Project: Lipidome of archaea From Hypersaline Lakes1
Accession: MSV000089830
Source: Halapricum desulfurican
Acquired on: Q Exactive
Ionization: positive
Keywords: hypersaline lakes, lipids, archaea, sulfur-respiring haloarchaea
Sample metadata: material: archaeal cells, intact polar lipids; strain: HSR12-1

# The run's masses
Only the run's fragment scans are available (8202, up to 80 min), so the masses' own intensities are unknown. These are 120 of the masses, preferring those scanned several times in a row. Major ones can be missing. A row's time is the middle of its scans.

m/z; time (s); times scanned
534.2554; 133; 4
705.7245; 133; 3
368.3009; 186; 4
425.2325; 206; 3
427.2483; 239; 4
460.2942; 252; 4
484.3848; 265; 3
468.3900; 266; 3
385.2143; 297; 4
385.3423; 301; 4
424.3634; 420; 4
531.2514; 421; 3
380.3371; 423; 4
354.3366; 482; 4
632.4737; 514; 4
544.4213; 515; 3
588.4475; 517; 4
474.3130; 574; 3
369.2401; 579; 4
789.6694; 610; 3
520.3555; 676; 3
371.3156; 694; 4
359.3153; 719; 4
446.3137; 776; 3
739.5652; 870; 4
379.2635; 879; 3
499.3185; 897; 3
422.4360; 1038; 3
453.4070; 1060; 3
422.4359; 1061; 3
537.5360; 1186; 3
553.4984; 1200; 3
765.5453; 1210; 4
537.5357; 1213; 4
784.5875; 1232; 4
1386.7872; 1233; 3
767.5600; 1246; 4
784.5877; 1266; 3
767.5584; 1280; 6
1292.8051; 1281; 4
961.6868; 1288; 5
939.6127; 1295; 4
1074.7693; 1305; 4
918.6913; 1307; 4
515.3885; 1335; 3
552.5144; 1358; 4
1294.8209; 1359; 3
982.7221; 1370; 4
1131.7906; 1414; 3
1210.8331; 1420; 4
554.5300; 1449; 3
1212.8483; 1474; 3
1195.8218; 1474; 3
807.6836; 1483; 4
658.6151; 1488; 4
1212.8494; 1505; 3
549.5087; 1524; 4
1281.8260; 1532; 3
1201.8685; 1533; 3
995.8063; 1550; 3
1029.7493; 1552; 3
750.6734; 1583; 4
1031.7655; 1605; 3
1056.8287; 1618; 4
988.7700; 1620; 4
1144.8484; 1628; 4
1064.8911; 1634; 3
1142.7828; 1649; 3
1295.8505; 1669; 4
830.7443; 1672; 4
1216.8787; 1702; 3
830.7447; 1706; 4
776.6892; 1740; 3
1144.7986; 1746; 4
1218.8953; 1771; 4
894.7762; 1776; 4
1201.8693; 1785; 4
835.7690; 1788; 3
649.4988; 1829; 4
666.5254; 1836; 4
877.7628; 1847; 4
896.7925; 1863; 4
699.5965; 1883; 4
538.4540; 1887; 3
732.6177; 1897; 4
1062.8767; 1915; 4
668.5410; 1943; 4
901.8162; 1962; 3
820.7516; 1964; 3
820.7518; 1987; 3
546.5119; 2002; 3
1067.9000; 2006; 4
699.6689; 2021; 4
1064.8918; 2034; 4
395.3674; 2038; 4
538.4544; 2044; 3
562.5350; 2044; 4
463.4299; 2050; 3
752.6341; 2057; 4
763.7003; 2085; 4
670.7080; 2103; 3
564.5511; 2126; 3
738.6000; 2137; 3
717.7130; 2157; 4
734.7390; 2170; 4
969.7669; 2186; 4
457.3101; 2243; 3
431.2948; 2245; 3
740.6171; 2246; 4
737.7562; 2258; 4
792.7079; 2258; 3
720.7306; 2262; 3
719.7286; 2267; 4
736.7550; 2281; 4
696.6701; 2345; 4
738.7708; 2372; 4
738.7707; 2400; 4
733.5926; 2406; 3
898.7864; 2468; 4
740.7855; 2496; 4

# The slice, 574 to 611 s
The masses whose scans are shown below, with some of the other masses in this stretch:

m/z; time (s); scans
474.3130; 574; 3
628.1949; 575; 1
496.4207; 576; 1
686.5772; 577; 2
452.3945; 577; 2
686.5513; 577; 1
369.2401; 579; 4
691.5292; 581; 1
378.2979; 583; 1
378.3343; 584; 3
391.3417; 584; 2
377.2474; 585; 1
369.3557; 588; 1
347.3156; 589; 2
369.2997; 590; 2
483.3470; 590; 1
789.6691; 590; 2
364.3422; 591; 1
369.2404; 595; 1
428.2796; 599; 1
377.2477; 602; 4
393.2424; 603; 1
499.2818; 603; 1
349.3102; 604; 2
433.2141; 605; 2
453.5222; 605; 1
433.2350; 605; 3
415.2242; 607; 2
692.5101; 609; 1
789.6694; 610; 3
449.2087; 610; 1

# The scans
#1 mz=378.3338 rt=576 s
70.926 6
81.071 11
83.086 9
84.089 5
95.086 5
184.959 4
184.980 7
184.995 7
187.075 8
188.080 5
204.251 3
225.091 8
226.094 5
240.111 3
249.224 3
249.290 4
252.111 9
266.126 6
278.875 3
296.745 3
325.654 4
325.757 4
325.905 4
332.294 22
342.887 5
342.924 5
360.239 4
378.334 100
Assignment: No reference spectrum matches. Formula: undetermined. Mass differences fit C2H6O to 332.294. Low-mass fragments fit 95.086 C7H11+, 83.086 C6H11+, 81.071 C6H9+.

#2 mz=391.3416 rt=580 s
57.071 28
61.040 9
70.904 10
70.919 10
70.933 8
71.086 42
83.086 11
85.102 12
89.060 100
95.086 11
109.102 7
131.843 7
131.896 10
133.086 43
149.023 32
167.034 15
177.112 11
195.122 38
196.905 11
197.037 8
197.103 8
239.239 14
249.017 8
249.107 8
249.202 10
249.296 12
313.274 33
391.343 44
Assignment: Likely formula C22H46O5 ([M+H]+, ion C22H47O5+). (p = 0.75).
Annotated peaks:
m/z 391.343 C22H47O5+ precursor
m/z 109.102 C8H13+
m/z 95.086 C7H11+
m/z 85.102 C6H13+
m/z 83.086 C6H11+
m/z 71.086 C5H11+
m/z 57.071 C4H9+
Chance of each structure for C22H46O5 [M+H]+:
2-[2-[2-(2-tetradecoxyethoxy)ethoxy]ethoxy]ethanol, CCCCCCCCCCCCCCOCCOCCOCCOCCO (35%)
2-[2-(2-methoxy-3-tetradecoxypropoxy)ethoxy]ethanol, CCCCCCCCCCCCCCOCC(COCCOCCO)OC (8%)
2-[2-[2-(2-tetradecan-6-yloxyethoxy)ethoxy]ethoxy]ethanol, CCCCCCCCC(CCCCC)OCCOCCOCCOCCO (4%)
2-[2-[2-(2-tetradecan-7-yloxyethoxy)ethoxy]ethoxy]ethanol, CCCCCCCC(CCCCCC)OCCOCCOCCOCCO (3%)
something else (50%)

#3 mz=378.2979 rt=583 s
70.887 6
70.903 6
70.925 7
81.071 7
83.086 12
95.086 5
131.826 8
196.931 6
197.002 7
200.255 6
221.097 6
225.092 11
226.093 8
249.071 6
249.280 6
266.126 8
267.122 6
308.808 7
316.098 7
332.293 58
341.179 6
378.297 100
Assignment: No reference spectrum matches. Formula: undetermined. Mass differences fit CH2O2 to 332.293. Low-mass fragments fit 95.086 C7H11+, 83.086 C6H11+.

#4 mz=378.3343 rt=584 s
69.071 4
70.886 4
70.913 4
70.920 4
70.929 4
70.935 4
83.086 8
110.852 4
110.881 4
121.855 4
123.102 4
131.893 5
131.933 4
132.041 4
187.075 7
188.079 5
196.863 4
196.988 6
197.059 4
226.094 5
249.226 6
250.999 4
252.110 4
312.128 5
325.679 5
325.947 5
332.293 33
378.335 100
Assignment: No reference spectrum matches. Formula: undetermined. Mass differences fit C2H6O to 332.293. Low-mass fragments fit 83.086 C6H11+.

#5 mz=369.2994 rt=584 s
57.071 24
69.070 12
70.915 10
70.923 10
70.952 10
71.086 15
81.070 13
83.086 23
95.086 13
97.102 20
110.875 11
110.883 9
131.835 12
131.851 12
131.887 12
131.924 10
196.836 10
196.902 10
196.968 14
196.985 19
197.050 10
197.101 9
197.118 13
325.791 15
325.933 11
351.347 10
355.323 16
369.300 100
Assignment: The ion is C22H41O4+. A better scan would help confirm this.

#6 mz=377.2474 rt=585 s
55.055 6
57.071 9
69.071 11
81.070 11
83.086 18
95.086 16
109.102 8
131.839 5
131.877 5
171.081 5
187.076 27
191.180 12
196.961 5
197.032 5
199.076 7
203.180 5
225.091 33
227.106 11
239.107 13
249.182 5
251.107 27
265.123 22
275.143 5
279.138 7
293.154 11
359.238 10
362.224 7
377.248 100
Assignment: Tentative composition C26H33O2+. (p = 0.52).
Annotated peaks:
m/z 377.248 C26H33O2+ precursor
m/z 359.238 C26H31O+ loss of H2O
m/z 293.154 C20H21O2+ loss of C6H12
m/z 265.123 C18H17O2+ loss of C8H16
m/z 239.107 C16H15O2+ loss of C10H18
m/z 203.180 C15H23+ loss of C11H10O2
m/z 199.076 C13H11O2+ loss of C13H22
m/z 191.180 C14H23+ loss of C12H10O2
m/z 187.076 C12H11O2+ loss of C14H22
m/z 171.081 C12H11O+
m/z 109.102 C8H13+
m/z 95.086 C7H11+
m/z 83.086 C6H11+
m/z 81.070 C6H9+
m/z 69.071 C5H9+
m/z 57.071 C4H9+
m/z 55.055 C4H7+
Chance of each structure for C26H32O2 [M+H]+:
CC(C)=CCCC(C)=CCCC(C)=CCC1=C(C)C(=O)c2ccccc2C1=O (38%)
CC(C)=CCCC(C)=CCCC1(C)C=Cc2c(C)c(O)c3ccccc3c2O1 (8%)
something else (54%)

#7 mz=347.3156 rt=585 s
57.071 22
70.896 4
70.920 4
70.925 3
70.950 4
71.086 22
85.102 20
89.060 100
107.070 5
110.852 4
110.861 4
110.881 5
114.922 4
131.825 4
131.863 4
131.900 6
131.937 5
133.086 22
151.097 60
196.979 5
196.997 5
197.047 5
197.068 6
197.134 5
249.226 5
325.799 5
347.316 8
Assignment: [M+H]+ of C20H42O4; a weak lead is 2-[2-(2-tetradecoxyethoxy)ethoxy]ethanol, CCCCCCCCCCCCCCOCCOCCOCCO or something close to it. (p = 0.69). Class: Organooxygen compounds.
Annotated peaks:
m/z 347.316 C20H43O4+ precursor
m/z 151.097 C6H15O4+ loss of C14H28
m/z 107.070 C4H11O3+
m/z 85.102 C6H13+
m/z 71.086 C5H11+
m/z 57.071 C4H9+

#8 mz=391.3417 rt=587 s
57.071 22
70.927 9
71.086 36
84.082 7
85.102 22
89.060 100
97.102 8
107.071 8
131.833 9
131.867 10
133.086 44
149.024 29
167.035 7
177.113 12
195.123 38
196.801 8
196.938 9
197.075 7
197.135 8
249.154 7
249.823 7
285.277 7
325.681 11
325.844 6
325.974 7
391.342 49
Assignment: [M+H]+ of C22H46O5; a weak lead is 2-[2-[2-(2-tetradecoxyethoxy)ethoxy]ethoxy]ethanol, CCCCCCCCCCCCCCOCCOCCOCCOCCO or something close to it. (p = 0.61). Class: Organooxygen compounds.
Annotated peaks:
m/z 391.342 C22H47O5+ precursor
m/z 195.123 C8H19O5+ loss of C14H28
m/z 107.071 C4H11O3+
m/z 97.102 C7H13+
m/z 85.102 C6H13+
m/z 71.086 C5H11+
m/z 57.071 C4H9+

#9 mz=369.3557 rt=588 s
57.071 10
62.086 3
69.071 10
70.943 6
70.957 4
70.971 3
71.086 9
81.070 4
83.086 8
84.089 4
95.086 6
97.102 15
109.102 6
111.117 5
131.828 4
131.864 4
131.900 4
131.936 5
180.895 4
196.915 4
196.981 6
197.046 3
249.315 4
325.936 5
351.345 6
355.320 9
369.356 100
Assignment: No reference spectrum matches. Formula: undetermined. Mass differences fit H2O to 351.345. Low-mass fragments fit 111.117 C8H15+, 109.102 C8H13+, 97.102 C7H13+, 95.086 C7H11+, 83.086 C6H11+, 81.070 C6H9+, 71.086 C5H11+.

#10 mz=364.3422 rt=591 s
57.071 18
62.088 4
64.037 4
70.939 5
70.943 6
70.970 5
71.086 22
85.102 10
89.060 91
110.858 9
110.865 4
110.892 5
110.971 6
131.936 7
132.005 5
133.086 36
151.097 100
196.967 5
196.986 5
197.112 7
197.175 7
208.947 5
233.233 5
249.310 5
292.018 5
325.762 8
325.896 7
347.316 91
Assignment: Appears at about the same time as scan 7, and the two masses fit one molecule, C20H42O4, as [M+H]+ there and [M+NH4]+ here. That would make the ion C20H46NO4+.
Annotated peaks:
m/z 151.097 C6H15O4+
m/z 85.102 C6H13+
m/z 71.086 C5H11+
m/z 57.071 C4H9+
Chance of each structure for C20H42O4 [M+NH4]+:
2-[2-(2-tetradecoxyethoxy)ethoxy]ethanol, CCCCCCCCCCCCCCOCCOCCOCCO (50%)
something else (50%)

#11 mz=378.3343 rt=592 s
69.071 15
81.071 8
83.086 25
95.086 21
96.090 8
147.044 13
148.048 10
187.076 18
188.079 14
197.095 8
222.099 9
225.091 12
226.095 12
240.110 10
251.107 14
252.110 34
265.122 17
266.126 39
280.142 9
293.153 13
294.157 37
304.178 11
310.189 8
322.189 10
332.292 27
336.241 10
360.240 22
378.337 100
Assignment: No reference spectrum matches. Formula: undetermined. Low-mass fragments fit 95.086 C7H11+, 83.086 C6H11+, 81.071 C6H9+, 69.071 C5H9+.

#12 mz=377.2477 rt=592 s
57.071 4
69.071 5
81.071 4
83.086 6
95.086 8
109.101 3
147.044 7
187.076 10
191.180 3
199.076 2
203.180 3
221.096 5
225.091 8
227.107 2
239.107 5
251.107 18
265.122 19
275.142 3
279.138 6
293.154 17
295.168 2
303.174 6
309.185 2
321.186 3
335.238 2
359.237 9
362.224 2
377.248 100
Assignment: Tentative composition C26H33O2+. (p = 0.52).
Annotated peaks:
m/z 377.248 C26H33O2+ precursor
m/z 335.238 C24H31O+ loss of C2H2O
m/z 321.186 C22H25O2+ loss of C4H8
m/z 279.138 C19H19O2+ loss of C7H14
m/z 239.107 C16H15O2+ loss of C10H18
m/z 227.107 C15H15O2+ loss of C11H18
m/z 225.091 C15H13O2+ loss of C11H20
m/z 221.096 C16H13O+ loss of C10H20O
m/z 203.180 C15H23+ loss of C11H10O2
m/z 199.076 C13H11O2+ loss of C13H22
m/z 191.180 C14H23+ loss of C12H10O2
m/z 187.076 C12H11O2+ loss of C14H22
m/z 147.044 C9H7O2+
m/z 109.101 C8H13+
m/z 95.086 C7H11+
m/z 83.086 C6H11+
m/z 81.071 C6H9+
m/z 69.071 C5H9+
m/z 57.071 C4H9+
Chance of each structure for C26H32O2 [M+H]+:
CC(C)=CCCC(C)=CCCC(C)=CCC1=C(C)C(=O)c2ccccc2C1=O (38%)
CC(C)=CCCC(C)=CCCC1(C)C=Cc2c(C)c(O)c3ccccc3c2O1 (8%)
something else (54%)

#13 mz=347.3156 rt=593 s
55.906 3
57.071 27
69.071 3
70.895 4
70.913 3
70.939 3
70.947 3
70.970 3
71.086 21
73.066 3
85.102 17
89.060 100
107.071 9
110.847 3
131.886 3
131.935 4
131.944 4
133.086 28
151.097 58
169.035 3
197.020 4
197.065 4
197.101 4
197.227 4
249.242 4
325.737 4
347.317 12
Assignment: [M+H]+ of C20H42O4; a weak lead is 2-[2-(2-tetradecoxyethoxy)ethoxy]ethanol, CCCCCCCCCCCCCCOCCOCCOCCO or something close to it. (p = 0.70). Class: Organooxygen compounds.
Annotated peaks:
m/z 347.317 C20H43O4+ precursor
m/z 151.097 C6H15O4+ loss of C14H28
m/z 107.071 C4H11O3+
m/z 85.102 C6H13+
m/z 71.086 C5H11+
m/z 57.071 C4H9+

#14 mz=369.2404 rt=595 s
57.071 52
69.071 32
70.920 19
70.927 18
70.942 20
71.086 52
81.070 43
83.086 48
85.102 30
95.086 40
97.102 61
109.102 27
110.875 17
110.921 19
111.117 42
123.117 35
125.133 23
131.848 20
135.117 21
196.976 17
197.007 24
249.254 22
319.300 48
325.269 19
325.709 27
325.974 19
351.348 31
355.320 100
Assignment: Tentative composition C22H34NaO3+. A better scan would help confirm this. (p = 0.87).
Annotated peaks:
m/z 135.117 C10H15+
m/z 125.133 C9H17+
m/z 123.117 C9H15+
m/z 111.117 C8H15+
m/z 109.102 C8H13+
m/z 97.102 C7H13+
m/z 95.086 C7H11+
m/z 85.102 C6H13+
m/z 83.086 C6H11+
m/z 81.070 C6H9+
m/z 71.086 C5H11+
m/z 69.071 C5H9+
m/z 57.071 C4H9+

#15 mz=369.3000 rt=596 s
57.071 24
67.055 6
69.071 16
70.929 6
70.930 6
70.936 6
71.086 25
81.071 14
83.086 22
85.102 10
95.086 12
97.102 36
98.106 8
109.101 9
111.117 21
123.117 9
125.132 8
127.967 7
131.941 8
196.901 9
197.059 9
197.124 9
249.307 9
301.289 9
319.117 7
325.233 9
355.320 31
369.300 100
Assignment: The ion is C22H41O4+. (p = 0.95).
Annotated peaks:
m/z 369.300 C22H41O4+ precursor
m/z 125.132 C9H17+
m/z 123.117 C9H15+
m/z 111.117 C8H15+
m/z 109.101 C8H13+
m/z 97.102 C7H13+
m/z 95.086 C7H11+
m/z 85.102 C6H13+
m/z 83.086 C6H11+
m/z 81.071 C6H9+
m/z 71.086 C5H11+
m/z 69.071 C5H9+
m/z 67.055 C5H7+
m/z 57.071 C4H9+

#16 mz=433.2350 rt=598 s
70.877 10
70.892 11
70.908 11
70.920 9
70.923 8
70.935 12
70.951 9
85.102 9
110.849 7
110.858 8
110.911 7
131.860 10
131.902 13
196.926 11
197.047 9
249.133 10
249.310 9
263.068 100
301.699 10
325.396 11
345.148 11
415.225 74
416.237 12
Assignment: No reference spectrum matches. Formula: undetermined. Mass differences fit H2O to 415.225. Low-mass fragments fit 85.102 C6H13+.

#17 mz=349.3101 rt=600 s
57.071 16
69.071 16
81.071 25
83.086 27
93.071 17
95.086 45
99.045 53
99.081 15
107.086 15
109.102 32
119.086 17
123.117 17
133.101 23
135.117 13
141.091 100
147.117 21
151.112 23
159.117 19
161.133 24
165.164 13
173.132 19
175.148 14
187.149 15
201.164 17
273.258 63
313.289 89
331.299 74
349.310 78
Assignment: The ion is C23H41O2+. (p = 0.99).
Annotated peaks:
m/z 349.310 C23H41O2+ precursor
m/z 187.149 C14H19+
m/z 175.148 C13H19+ loss of C10H22O2
m/z 173.132 C13H17+
m/z 165.164 C12H21+ loss of C11H20O2
m/z 161.133 C12H17+ loss of C11H24O2
m/z 159.117 C12H15+
m/z 151.112 C10H15O+ loss of C13H26O
m/z 147.117 C11H15+
m/z 141.091 C8H13O2+
m/z 135.117 C10H15+
m/z 133.101 C10H13+
m/z 123.117 C9H15+
m/z 119.086 C9H11+
m/z 109.102 C8H13+
m/z 107.086 C8H11+
m/z 99.081 C6H11O+
m/z 99.045 C5H7O2+
m/z 95.086 C7H11+
m/z 93.071 C7H9+
m/z 83.086 C6H11+
m/z 81.071 C6H9+
m/z 69.071 C5H9+
m/z 57.071 C4H9+

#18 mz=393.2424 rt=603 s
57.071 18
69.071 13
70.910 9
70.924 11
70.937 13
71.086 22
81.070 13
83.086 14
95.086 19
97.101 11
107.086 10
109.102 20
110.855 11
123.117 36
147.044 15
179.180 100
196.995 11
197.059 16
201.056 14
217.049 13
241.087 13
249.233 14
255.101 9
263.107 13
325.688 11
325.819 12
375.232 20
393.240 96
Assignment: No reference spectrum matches. Formula: undetermined. Low-mass fragments fit 123.117 C9H15+, 109.102 C8H13+, 107.086 C8H11+, 97.101 C7H13+, 95.086 C7H11+, 83.086 C6H11+, 81.070 C6H9+, 71.086 C5H11+, 69.071 C5H9+.

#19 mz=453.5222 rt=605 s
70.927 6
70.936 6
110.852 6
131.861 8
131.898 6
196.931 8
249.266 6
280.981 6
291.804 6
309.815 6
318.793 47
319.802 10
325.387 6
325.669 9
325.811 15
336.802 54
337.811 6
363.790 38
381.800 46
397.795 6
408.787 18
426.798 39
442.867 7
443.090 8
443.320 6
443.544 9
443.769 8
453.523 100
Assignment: Likely inorganic or metal-containing ion. (p = 0.65)

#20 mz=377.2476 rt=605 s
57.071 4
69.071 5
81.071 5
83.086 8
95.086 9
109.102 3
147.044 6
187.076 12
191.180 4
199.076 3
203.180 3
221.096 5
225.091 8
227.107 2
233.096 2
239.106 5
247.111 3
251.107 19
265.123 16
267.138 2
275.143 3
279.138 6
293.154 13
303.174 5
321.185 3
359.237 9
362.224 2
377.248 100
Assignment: Tentative composition C26H33O2+. (p = 0.52).
Annotated peaks:
m/z 377.248 C26H33O2+ precursor
m/z 267.138 C18H19O2+ loss of C8H14
m/z 265.123 C18H17O2+ loss of C8H16
m/z 227.107 C15H15O2+ loss of C11H18
m/z 203.180 C15H23+ loss of C11H10O2
m/z 199.076 C13H11O2+ loss of C13H22
m/z 191.180 C14H23+ loss of C12H10O2
m/z 187.076 C12H11O2+ loss of C14H22
m/z 147.044 C9H7O2+
m/z 109.102 C8H13+
m/z 95.086 C7H11+
m/z 83.086 C6H11+
m/z 81.071 C6H9+
m/z 69.071 C5H9+
m/z 57.071 C4H9+
Chance of each structure for C26H32O2 [M+H]+:
CC(C)=CCCC(C)=CCCC(C)=CCC1=C(C)C(=O)c2ccccc2C1=O (38%)
CC(C)=CCCC(C)=CCCC1(C)C=Cc2c(C)c(O)c3ccccc3c2O1 (8%)
something else (54%)

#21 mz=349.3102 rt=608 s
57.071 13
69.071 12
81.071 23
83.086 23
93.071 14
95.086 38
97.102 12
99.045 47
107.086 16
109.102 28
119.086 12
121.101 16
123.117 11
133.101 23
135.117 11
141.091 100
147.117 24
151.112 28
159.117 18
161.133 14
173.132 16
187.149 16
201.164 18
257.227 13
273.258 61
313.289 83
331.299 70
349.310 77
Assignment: The ion is C23H41O2+. (p = 0.99).
Annotated peaks:
m/z 349.310 C23H41O2+ precursor
m/z 187.149 C14H19+
m/z 173.132 C13H17+
m/z 161.133 C12H17+ loss of C11H24O2
m/z 159.117 C12H15+
m/z 151.112 C10H15O+ loss of C13H26O
m/z 147.117 C11H15+
m/z 141.091 C8H13O2+
m/z 135.117 C10H15+
m/z 133.101 C10H13+
m/z 123.117 C9H15+
m/z 121.101 C9H13+
m/z 119.086 C9H11+
m/z 109.102 C8H13+
m/z 107.086 C8H11+
m/z 99.045 C5H7O2+
m/z 97.102 C7H13+
m/z 95.086 C7H11+
m/z 93.071 C7H9+
m/z 83.086 C6H11+
m/z 81.071 C6H9+
m/z 69.071 C5H9+
m/z 57.071 C4H9+

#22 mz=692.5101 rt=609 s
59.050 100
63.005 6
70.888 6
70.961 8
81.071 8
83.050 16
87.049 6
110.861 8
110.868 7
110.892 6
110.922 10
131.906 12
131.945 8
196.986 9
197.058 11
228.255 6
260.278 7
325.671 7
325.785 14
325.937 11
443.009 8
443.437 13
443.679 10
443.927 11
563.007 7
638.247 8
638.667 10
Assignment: Tentative composition C40H70NO8+. (p = 0.55).
Annotated peaks:
m/z 83.050 C5H7O+
m/z 81.071 C6H9+
m/z 59.050 C3H7O+

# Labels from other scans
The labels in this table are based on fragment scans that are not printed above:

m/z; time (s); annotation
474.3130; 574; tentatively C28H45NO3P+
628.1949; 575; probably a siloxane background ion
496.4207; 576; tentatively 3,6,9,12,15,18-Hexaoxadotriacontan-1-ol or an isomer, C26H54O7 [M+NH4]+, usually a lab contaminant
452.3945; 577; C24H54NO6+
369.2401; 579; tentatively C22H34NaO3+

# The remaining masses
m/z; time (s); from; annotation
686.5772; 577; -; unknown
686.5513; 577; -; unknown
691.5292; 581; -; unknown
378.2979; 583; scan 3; unknown
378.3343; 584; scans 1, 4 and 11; unknown
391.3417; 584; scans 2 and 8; tentatively 2-[2-[2-(2-tetradecoxyethoxy)ethoxy]ethoxy]ethanol or an isomer, C22H46O5 [M+H]+, usually a lab contaminant
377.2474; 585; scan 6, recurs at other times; tentatively C26H33O2+ (perhaps background, or a peak's tail)
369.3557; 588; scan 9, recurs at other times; unknown (perhaps background, or a peak's tail)
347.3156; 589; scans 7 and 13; tentatively 2-[2-(2-tetradecoxyethoxy)ethoxy]ethanol or an isomer, C20H42O4 [M+H]+, usually a lab contaminant
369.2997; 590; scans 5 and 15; probably C22H41O4+
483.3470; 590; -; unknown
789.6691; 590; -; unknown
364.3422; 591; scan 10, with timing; probably [M+NH4]+ of the molecule that gives 347.3156 (tentatively 2-[2-(2-tetradecoxyethoxy)ethoxy]ethanol or an isomer), usually a lab contaminant
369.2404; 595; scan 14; tentatively C22H34NaO3+
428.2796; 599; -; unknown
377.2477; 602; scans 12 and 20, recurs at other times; tentatively C26H33O2+ (perhaps background, or a peak's tail)
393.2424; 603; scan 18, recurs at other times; unknown (perhaps background, or a peak's tail)
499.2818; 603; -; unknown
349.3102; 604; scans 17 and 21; C23H41O2+
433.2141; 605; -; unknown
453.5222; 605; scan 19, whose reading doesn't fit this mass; unknown
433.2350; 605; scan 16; unknown
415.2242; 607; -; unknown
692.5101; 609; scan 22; tentatively C40H70NO8+
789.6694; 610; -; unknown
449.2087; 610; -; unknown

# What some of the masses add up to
- At 589 s, 2 masses probably come from one molecule, tentatively 2-[2-(2-tetradecoxyethoxy)ethoxy]ethanol or an isomer (C20H42O4), usually a lab contaminant: 347.3156 [M+H]+ and 364.3422 [M+NH4]+.